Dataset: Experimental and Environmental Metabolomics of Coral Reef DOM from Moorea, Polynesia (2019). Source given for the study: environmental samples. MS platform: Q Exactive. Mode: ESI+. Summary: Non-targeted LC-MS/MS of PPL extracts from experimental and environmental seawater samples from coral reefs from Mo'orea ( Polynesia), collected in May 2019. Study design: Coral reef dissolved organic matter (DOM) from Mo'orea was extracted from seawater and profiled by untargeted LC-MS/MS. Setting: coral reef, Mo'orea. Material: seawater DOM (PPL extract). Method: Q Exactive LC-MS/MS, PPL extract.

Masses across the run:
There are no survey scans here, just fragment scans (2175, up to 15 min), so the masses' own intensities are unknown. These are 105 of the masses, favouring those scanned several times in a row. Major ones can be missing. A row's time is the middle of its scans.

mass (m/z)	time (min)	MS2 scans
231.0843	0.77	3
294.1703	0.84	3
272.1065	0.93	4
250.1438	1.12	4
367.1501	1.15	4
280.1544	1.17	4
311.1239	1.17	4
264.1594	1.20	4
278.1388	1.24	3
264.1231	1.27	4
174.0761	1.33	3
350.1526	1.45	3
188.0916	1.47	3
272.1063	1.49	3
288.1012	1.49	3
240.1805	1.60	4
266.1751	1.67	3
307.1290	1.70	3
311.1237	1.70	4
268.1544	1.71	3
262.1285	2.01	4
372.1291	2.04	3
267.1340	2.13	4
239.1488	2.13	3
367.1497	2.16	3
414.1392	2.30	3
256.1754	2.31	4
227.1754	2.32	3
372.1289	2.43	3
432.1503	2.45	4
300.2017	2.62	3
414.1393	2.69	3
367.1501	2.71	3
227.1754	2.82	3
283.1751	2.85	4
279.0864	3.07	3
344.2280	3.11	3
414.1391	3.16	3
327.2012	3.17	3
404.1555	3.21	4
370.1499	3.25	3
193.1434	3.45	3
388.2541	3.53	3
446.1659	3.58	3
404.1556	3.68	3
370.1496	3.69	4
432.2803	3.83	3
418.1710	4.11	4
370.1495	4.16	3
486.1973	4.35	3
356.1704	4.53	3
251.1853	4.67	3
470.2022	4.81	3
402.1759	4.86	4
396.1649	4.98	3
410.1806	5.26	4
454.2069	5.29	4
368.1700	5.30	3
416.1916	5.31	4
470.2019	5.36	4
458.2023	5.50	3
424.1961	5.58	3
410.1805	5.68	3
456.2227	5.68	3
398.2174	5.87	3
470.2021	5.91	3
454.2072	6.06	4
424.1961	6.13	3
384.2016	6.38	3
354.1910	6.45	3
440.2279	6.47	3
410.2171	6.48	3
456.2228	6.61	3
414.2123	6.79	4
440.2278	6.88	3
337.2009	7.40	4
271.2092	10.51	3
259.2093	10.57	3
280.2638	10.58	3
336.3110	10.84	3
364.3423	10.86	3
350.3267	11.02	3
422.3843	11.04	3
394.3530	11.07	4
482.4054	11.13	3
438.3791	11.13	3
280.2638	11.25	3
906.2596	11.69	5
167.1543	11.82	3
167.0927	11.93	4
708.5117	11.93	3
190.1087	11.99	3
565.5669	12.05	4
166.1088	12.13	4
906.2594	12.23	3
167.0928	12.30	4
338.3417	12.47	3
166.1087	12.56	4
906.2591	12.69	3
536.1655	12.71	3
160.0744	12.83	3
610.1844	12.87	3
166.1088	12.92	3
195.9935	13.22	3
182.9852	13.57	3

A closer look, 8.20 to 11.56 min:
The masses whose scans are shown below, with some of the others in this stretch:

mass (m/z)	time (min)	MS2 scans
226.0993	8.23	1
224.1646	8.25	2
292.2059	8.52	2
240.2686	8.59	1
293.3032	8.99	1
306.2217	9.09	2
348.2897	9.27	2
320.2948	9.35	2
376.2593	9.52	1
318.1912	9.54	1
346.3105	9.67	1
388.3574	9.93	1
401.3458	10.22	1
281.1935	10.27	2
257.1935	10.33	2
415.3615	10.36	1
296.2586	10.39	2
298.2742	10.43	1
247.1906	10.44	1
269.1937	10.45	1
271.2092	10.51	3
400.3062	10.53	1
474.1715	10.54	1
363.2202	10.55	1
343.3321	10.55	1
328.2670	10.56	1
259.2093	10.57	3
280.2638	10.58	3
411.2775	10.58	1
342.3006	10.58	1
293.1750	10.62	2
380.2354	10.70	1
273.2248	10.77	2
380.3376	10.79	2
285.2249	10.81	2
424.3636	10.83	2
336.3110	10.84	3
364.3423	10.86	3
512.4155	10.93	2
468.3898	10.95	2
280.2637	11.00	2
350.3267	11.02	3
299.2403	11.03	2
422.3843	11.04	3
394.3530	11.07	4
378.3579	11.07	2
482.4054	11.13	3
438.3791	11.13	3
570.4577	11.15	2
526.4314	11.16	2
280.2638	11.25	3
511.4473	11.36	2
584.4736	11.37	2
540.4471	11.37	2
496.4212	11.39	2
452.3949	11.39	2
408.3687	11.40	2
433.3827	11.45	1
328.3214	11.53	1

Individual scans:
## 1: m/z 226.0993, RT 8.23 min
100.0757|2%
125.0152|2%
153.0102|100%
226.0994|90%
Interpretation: Composition C12H17ClNO+; not identified further. (p = 1.00). Likely class: Benzene and substituted derivatives.
Annotated peaks:
  m/z 153.0102 C8H6ClO+
  m/z 226.0994 C12H17ClNO+ precursor

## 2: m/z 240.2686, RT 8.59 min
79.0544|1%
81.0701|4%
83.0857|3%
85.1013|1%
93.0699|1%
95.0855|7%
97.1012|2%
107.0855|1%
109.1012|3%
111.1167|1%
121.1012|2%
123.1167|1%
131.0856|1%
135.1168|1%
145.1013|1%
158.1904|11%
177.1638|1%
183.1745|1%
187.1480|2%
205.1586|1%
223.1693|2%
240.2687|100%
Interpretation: Ion formula probably C16H34N+. (p = 0.81).
Annotated peaks:
  m/z 81.0701 C6H9+
  m/z 83.0857 C6H11+
  m/z 85.1013 C6H13+
  m/z 95.0855 C7H11+
  m/z 97.1012 C7H13+
  m/z 109.1012 C8H13+
  m/z 111.1167 C8H15+
  m/z 123.1167 C9H15+
  m/z 158.1904 C10H24N+
  m/z 240.2687 C16H34N+ precursor
Candidates for C16H33N [M+H]+, with the chance of each:
  0.26 N-decylcyclohexanamine, CCCCCCCCCCNC1CCCCC1
  0.05 hexadec-7-en-1-amine, CCCCCCCCC=CCCCCCCN
  0.69 something else

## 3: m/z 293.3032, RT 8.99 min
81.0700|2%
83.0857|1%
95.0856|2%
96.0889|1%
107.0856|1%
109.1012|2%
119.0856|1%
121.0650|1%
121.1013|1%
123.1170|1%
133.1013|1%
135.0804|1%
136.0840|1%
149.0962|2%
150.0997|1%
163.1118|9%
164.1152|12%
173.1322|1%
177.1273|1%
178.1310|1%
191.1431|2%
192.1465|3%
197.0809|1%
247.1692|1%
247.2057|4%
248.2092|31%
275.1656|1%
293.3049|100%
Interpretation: By mass alone: 81.0700 C6H9+. Formula: undetermined. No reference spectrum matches.

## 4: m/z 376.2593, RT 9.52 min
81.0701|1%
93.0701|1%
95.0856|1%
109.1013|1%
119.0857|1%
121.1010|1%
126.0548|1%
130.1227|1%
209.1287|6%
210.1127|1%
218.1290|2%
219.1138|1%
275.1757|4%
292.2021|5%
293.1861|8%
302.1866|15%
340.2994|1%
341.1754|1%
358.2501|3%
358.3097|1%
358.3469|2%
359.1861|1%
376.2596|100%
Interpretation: [M+H]+ of C21H33N3O3, probably CC(C)(C)C(=O)Nc1cc(NC(=O)C(C)(C)C)cc(NC(=O)C(C)(C)C)c1. (p = 0.73).
Annotated peaks:
  m/z 81.0701 C6H9+
  m/z 95.0856 C7H11+
  m/z 126.0548 C6H8NO2+
  m/z 130.1227 C7H16NO+
  m/z 209.1287 C11H17N2O2+
  m/z 210.1127 C11H16NO3+
  m/z 218.1290 C12H16N3O+
  m/z 219.1138 C12H15N2O2+
  m/z 275.1757 C16H23N2O2+ (*c1cc(NC(=O)C(C)(C)C)cc(NC(=O)C(C)(C)C)c1)
  m/z 292.2021 C16H26N3O2+ (*Nc1cc(NC(=O)C(C)(C)C)cc(NC(=O)C(C)(C)C)c1)
  m/z 293.1861 C16H25N2O3+
  m/z 302.1866 C17H24N3O2+
  m/z 358.2501 C21H32N3O2+
  m/z 376.2596 C21H34N3O3+ precursor
Candidates for C21H33N3O3 [M+H]+, with the chance of each:
  0.73 CC(C)(C)C(=O)Nc1cc(NC(=O)C(C)(C)C)cc(NC(=O)C(C)(C)C)c1
  0.27 something else

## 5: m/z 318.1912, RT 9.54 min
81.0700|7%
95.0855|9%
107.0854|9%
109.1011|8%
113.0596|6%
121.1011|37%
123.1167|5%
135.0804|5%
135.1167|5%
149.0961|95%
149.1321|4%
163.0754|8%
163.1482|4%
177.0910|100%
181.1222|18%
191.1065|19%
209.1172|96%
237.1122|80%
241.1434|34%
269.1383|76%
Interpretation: Likely formula C15H24O6 ([M+NH4]+, ion C15H28NO6+). (p = 1.00).
Annotated peaks:
  m/z 81.0700 C6H9+
  m/z 95.0855 C7H11+
  m/z 107.0854 C8H11+
  m/z 109.1011 C8H13+
  m/z 113.0596 C6H9O2+
  m/z 121.1011 C9H13+
  m/z 123.1167 C9H15+
  m/z 135.0804 C9H11O+
  m/z 135.1167 C10H15+
  m/z 149.0961 C10H13O+
  m/z 149.1321 C11H17+
  m/z 163.0754 C10H11O2+
  m/z 181.1222 C11H17O2+
  m/z 191.1065 C12H15O2+
  m/z 209.1172 C12H17O3+
  m/z 237.1122 C13H17O4+
  m/z 241.1434 C13H21O4+
  m/z 269.1383 C14H21O5+

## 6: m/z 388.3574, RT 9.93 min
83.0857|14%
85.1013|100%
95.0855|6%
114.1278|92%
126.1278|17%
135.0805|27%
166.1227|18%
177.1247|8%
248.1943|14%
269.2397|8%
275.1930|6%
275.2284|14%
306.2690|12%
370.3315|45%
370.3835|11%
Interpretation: Ion formula probably C26H46NO+. (p = 0.78).
Annotated peaks:
  m/z 83.0857 C6H11+
  m/z 85.1013 C6H13+
  m/z 95.0855 C7H11+
  m/z 114.1278 C7H16N+
  m/z 126.1278 C8H16N+
  m/z 135.0805 C9H11O+
  m/z 166.1227 C10H16NO+
Candidates for C26H45NO [M+H]+, with the chance of each:
  0.26 3-(5-butyl-2-ethyl-1-hexyl-4-propylpiperidin-4-yl)phenol, CCCCCCN1CC(CCCC)C(CCC)(c2cccc(O)c2)CC1CC
  0.74 something else

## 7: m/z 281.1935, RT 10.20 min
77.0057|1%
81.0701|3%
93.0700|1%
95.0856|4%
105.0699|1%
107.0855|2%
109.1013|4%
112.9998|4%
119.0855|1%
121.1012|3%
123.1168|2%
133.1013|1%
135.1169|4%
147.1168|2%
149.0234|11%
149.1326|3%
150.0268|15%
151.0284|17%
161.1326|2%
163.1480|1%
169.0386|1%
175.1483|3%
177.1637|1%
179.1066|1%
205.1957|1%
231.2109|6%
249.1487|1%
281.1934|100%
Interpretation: By mass alone: 163.1480 C12H19+, 161.1326 C12H17+, 149.1326 C11H17+, 147.1168 C11H15+, 135.1169 C10H15+, 133.1013 C10H13+, 123.1168 C9H15+, 121.1012 C9H13+, 119.0855 C9H11+, 109.1013 C8H13+, 107.0855 C8H11+, 105.0699 C8H9+, 95.0856 C7H11+, 93.0700 C7H9+, 81.0701 C6H9+. Formula: undetermined. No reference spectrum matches.

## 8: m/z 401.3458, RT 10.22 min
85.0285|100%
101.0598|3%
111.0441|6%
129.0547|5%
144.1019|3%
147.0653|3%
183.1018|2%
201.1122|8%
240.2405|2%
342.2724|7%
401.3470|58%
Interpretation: Ion formula probably C23H46NO4+. The selected precursor is its M+1 isotope peak. (p = 0.56)

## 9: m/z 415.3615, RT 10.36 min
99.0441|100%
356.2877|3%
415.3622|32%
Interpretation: Probably CAR 17:0, C24H48NO4, as [M]+. The selected precursor is its M+1 isotope peak. (p = 0.73)

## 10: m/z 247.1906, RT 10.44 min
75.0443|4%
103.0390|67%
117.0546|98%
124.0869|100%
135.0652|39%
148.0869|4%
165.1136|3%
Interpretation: Likely formula C13H26O4 ([M+H]+, ion C13H27O4+). (p = 0.93).
Annotated peaks:
  m/z 75.0443 C3H7O2+
  m/z 103.0390 C4H7O3+
  m/z 117.0546 C5H9O3+
  m/z 135.0652 C5H11O4+

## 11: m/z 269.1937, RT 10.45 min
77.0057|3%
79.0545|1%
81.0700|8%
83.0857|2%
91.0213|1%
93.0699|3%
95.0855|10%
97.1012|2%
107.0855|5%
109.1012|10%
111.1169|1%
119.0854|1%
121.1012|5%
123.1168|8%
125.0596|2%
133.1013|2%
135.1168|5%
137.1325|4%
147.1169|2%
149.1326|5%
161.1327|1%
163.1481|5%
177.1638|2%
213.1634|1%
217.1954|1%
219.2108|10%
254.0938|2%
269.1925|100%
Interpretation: Ion formula probably C16H29OS+. (p = 0.53).
Annotated peaks:
  m/z 77.0057 C2H5OS+
  m/z 79.0545 C6H7+
  m/z 81.0700 C6H9+
  m/z 83.0857 C6H11+
  m/z 91.0213 C3H7OS+
  m/z 93.0699 C7H9+
  m/z 95.0855 C7H11+
  m/z 97.1012 C7H13+
  m/z 107.0855 C8H11+
  m/z 109.1012 C8H13+
  m/z 111.1169 C8H15+
  m/z 119.0854 C9H11+
  m/z 121.1012 C9H13+
  m/z 123.1168 C9H15+
  m/z 133.1013 C10H13+
  m/z 135.1168 C10H15+
  m/z 137.1325 C10H17+
  m/z 147.1169 C11H15+
  m/z 149.1326 C11H17+
  m/z 161.1327 C12H17+
  m/z 163.1481 C12H19+
  m/z 177.1638 C13H21+
  m/z 217.1954 C16H25+
  m/z 219.2108 C16H27+
  m/z 269.1925 C16H29OS+ precursor

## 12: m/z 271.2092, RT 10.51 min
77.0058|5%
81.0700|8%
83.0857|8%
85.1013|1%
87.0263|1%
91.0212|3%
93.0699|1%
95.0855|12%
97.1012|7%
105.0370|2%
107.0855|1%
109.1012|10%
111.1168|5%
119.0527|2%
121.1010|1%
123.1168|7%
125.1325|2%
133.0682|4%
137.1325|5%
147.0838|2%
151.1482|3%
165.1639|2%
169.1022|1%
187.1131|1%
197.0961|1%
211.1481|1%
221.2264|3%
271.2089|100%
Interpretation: Likely formula C16H30OS ([M+H]+, ion C16H31OS+). (p = 0.88).
Annotated peaks:
  m/z 77.0058 C2H5OS+
  m/z 81.0700 C6H9+
  m/z 83.0857 C6H11+
  m/z 85.1013 C6H13+
  m/z 87.0263 C4H7S+
  m/z 91.0212 C3H7OS+
  m/z 93.0699 C7H9+
  m/z 95.0855 C7H11+
  m/z 97.1012 C7H13+
  m/z 105.0370 C4H9OS+
  m/z 107.0855 C8H11+
  m/z 109.1012 C8H13+
  m/z 111.1168 C8H15+
  m/z 119.0527 C5H11OS+
  m/z 121.1010 C9H13+
  m/z 123.1168 C9H15+
  m/z 125.1325 C9H17+
  m/z 133.0682 C6H13OS+
  m/z 137.1325 C10H17+
  m/z 147.0838 C7H15OS+
  m/z 151.1482 C11H19+
  m/z 165.1639 C12H21+
  m/z 221.2264 C16H29+
  m/z 271.2089 C16H31OS+ precursor

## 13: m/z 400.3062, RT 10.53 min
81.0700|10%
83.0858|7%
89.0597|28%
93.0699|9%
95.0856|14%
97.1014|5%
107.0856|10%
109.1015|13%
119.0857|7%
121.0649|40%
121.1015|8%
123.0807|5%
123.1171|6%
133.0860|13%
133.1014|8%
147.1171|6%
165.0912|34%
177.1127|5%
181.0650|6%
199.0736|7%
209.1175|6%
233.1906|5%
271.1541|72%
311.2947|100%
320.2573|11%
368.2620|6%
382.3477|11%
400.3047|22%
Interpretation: Likely formula C22H38O5 ([M+NH4]+, ion C22H42NO5+). This scan alone may not settle the call. (p = 0.92).
Annotated peaks:
  m/z 81.0700 C6H9+
  m/z 83.0858 C6H11+
  m/z 93.0699 C7H9+
  m/z 95.0856 C7H11+
  m/z 97.1014 C7H13+
  m/z 107.0856 C8H11+
  m/z 109.1015 C8H13+
  m/z 119.0857 C9H11+
  m/z 121.0649 C8H9O+
  m/z 121.1015 C9H13+
  m/z 123.0807 C8H11O+
  m/z 123.1171 C9H15+
  m/z 133.1014 C10H13+
  m/z 147.1171 C11H15+
  m/z 165.0912 C10H13O2+
  m/z 209.1175 C12H17O3+
  m/z 271.1541 C14H23O5+
  m/z 311.2947 C20H39O2+
  m/z 400.3047 C22H42NO5+ precursor
Candidates for C22H38O5 [M+NH4]+, with the chance of each:
  0.37 Triton X-45(n=4), CC(C)(C)CC(C)(C)c1ccc(OCCOCCOCCOCCO)cc1
  0.63 something else

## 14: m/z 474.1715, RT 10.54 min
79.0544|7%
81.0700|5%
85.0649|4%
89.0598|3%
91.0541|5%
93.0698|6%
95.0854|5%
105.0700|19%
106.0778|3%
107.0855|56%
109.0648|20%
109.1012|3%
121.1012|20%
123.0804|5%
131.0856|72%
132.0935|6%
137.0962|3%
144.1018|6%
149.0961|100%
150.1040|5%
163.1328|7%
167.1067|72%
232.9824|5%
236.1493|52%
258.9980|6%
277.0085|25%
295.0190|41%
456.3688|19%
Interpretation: By mass alone: 163.1328 C8H19O3+, 149.0961 C10H13O+, 144.1018 C7H14NO2+, 131.0856 C10H11+, 121.1012 C9H13+, 109.0648 C7H9O+, 107.0855 C8H11+, 105.0700 C8H9+, 93.0698 C7H9+, 91.0541 C7H7+, 79.0544 C6H7+. Formula: undetermined. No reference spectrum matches.

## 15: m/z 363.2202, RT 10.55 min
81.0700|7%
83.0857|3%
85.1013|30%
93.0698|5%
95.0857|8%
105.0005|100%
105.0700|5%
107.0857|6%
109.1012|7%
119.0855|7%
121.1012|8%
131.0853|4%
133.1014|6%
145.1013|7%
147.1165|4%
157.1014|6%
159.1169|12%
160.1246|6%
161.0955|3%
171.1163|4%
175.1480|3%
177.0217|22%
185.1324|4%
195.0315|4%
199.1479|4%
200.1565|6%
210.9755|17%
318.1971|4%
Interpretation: Likely formula C18H34O5S ([M+H]+, ion C18H35O5S+). This scan alone may not settle the call. (p = 0.78).
Annotated peaks:
  m/z 81.0700 C6H9+
  m/z 85.1013 C6H13+
  m/z 93.0698 C7H9+
  m/z 95.0857 C7H11+
  m/z 105.0005 C3H5O2S+
  m/z 105.0700 C8H9+
  m/z 107.0857 C8H11+
  m/z 109.1012 C8H13+
  m/z 119.0855 C9H11+
  m/z 121.1012 C9H13+
  m/z 133.1014 C10H13+
  m/z 145.1013 C11H13+
  m/z 157.1014 C12H13+
  m/z 159.1169 C12H15+
  m/z 177.0217 C6H9O4S+
  m/z 185.1324 C14H17+

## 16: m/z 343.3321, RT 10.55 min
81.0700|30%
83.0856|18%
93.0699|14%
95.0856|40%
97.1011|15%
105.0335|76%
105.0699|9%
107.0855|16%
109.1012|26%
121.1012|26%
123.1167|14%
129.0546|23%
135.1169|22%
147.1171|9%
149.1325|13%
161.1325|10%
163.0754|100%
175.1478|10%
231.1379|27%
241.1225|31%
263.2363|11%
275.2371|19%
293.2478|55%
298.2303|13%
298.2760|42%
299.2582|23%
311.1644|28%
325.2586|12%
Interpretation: By mass alone: 135.1169 C10H15+, 129.0546 C6H9O3+, 123.1167 C9H15+, 121.1012 C9H13+, 109.1012 C8H13+, 107.0855 C8H11+, 105.0699 C8H9+, 97.1011 C7H13+, 95.0856 C7H11+, 93.0699 C7H9+, 83.0856 C6H11+, 81.0700 C6H9+. Formula: undetermined. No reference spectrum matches.

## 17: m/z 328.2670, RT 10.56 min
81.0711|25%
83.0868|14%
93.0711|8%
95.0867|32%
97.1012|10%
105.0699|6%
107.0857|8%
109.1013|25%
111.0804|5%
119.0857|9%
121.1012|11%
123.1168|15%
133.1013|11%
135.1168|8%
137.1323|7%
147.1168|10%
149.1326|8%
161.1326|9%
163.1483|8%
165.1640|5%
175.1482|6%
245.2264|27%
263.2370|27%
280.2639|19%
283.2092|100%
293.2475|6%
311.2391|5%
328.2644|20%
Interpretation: Precursor loses C2H7N to 283.2092, CH4S to 280.2639. By mass alone: 165.1640 C12H21+, 137.1323 C10H17+, 123.1168 C9H15+, 121.1012 C9H13+, 119.0857 C9H11+, 111.0804 C7H11O+, 109.1013 C8H13+, 107.0857 C8H11+, 105.0699 C8H9+, 97.1012 C7H13+. Formula: undetermined. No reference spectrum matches.

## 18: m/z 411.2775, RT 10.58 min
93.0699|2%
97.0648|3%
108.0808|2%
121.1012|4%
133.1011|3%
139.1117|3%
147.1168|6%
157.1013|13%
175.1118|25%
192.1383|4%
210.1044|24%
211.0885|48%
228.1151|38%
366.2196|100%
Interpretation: Precursor loses C2H7N to 366.2196. By mass alone: 157.1013 C12H13+, 147.1168 C11H15+. Formula: undetermined. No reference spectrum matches.

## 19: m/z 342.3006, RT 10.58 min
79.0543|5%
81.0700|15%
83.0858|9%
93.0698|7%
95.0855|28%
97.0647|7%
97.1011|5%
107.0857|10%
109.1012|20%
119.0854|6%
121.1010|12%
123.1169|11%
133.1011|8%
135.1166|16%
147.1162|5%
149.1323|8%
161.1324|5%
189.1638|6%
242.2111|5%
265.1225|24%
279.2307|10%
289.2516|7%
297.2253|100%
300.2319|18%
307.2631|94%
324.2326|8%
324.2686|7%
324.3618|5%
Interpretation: Likely formula C20H36O3 ([M+NH4]+, ion C20H40NO3+). This scan alone may not settle the call. (p = 0.85).
Annotated peaks:
  m/z 79.0543 C6H7+
  m/z 81.0700 C6H9+
  m/z 83.0858 C6H11+
  m/z 93.0698 C7H9+
  m/z 95.0855 C7H11+
  m/z 97.0647 C6H9O+
  m/z 97.1011 C7H13+
  m/z 107.0857 C8H11+
  m/z 109.1012 C8H13+
  m/z 119.0854 C9H11+
  m/z 121.1010 C9H13+
  m/z 123.1169 C9H15+
  m/z 133.1011 C10H13+
  m/z 135.1166 C10H15+
  m/z 147.1162 C11H15+
  m/z 149.1323 C11H17+
  m/z 161.1324 C12H17+
  m/z 242.2111 C14H28NO2+
  m/z 307.2631 C20H35O2+

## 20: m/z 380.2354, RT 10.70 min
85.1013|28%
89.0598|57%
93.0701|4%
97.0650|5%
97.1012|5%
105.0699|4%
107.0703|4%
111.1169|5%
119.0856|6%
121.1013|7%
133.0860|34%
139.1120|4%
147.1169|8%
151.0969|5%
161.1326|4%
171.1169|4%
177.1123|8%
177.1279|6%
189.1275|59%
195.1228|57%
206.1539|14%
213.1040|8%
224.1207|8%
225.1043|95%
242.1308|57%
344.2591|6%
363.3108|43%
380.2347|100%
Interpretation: By mass alone: 151.0969 C6H15O4+, 147.1169 C11H15+, 133.0860 C6H13O3+, 121.1013 C9H13+, 119.0856 C9H11+, 97.1012 C7H13+, 97.0650 C6H9O+, 89.0598 C4H9O2+, 85.1013 C6H13+. Possible markers: 133.0860 (polyethylene glycol unit), 89.0598 (polyethylene glycol unit). Formula: undetermined. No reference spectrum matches.

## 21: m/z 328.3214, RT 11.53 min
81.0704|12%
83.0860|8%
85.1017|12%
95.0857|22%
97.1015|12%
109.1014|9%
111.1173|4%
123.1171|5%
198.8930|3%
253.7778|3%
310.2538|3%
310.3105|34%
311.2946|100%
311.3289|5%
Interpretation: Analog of Heptadecanoyl Ethanolamide (CCCCCCCCCCCCCCCCC(=O)NCCO); mass difference +14.0157, +CH2. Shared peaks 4, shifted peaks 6. Likely C20H41NO2, observed as [M+H]+. Suggests one more CH2 (methylated form or homolog). The scaffold is a hypothesis.
Annotated peaks:
  m/z 81.0704 C6H9+
  m/z 83.0860 C6H11+
  m/z 85.1017 C6H13+
  m/z 95.0857 C7H11+
  m/z 97.1015 C7H13+
  m/z 109.1014 C8H13+
  m/z 111.1173 C8H15+
  m/z 123.1171 C9H15+
  m/z 310.3105 C20H40NO+
  m/z 311.2946 C20H39O2+

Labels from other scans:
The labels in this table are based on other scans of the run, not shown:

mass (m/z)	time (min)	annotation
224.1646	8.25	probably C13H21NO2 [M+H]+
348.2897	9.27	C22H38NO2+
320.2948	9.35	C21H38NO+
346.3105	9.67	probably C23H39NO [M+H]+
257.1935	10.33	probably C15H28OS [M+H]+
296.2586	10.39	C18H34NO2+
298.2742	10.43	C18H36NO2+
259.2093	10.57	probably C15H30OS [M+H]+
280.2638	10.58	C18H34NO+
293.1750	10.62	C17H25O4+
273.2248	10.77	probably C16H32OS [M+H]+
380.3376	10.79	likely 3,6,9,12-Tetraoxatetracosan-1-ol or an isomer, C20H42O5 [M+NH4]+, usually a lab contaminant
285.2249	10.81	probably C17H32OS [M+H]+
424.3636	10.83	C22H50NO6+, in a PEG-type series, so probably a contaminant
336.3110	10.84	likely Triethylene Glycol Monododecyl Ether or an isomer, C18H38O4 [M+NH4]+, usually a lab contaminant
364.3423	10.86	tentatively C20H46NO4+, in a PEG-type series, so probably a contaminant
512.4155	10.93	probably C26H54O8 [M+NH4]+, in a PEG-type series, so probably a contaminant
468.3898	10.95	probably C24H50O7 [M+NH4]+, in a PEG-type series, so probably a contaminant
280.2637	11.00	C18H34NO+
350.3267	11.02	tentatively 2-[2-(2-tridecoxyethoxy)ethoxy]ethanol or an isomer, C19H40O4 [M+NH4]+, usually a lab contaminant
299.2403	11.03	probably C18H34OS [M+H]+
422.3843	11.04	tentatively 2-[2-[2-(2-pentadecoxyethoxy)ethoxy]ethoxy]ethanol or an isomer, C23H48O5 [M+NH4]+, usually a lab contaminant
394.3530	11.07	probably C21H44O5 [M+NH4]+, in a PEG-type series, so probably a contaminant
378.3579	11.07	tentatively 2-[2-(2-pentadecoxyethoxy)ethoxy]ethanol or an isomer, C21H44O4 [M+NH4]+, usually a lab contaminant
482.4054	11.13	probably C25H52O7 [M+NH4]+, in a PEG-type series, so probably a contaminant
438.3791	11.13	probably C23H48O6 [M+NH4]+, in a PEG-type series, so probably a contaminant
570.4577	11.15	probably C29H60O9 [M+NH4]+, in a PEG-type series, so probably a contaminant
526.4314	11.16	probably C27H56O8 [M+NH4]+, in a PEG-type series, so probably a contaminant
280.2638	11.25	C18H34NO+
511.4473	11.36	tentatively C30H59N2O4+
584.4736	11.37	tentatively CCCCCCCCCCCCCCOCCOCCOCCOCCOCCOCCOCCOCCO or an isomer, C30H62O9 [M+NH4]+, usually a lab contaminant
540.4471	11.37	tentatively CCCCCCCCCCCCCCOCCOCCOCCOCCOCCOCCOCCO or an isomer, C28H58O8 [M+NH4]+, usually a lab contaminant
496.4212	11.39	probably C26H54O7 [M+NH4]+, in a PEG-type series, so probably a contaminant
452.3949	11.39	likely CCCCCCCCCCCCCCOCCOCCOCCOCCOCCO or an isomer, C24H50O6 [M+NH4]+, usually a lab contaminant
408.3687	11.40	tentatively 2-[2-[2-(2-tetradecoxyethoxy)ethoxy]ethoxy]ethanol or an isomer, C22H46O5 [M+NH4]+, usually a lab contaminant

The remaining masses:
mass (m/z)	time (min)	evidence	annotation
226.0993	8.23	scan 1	C12H17ClNO+
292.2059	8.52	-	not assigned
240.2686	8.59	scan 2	tentatively C16H34N+
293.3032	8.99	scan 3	not assigned
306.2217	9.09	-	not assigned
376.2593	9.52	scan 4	likely CC(C)(C)C(=O)Nc1cc(NC(=O)C(C)(C)C)cc(NC(=O)C(C)(C)C)c1, C21H33N3O3 [M+H]+, usually a lab contaminant
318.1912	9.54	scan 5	probably C15H24O6 [M+NH4]+
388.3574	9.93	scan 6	tentatively C26H46NO+
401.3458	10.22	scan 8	perhaps an isotope peak of C23H46NO4+
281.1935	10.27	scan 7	not assigned
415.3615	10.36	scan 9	perhaps an isotope peak of C24H48NO4+
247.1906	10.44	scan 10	probably C13H26O4 [M+H]+
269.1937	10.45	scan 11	tentatively C16H29OS+
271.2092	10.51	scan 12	probably C16H30OS [M+H]+
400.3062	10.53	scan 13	probably C22H38O5 [M+NH4]+
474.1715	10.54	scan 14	not assigned
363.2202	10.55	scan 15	probably C18H34O5S [M+H]+
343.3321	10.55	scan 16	not assigned
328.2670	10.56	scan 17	not assigned
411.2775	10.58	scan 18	not assigned
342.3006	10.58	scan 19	probably C20H36O3 [M+NH4]+
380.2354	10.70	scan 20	not assigned
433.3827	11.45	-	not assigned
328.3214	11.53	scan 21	probably C20H41NO2 [M+H]+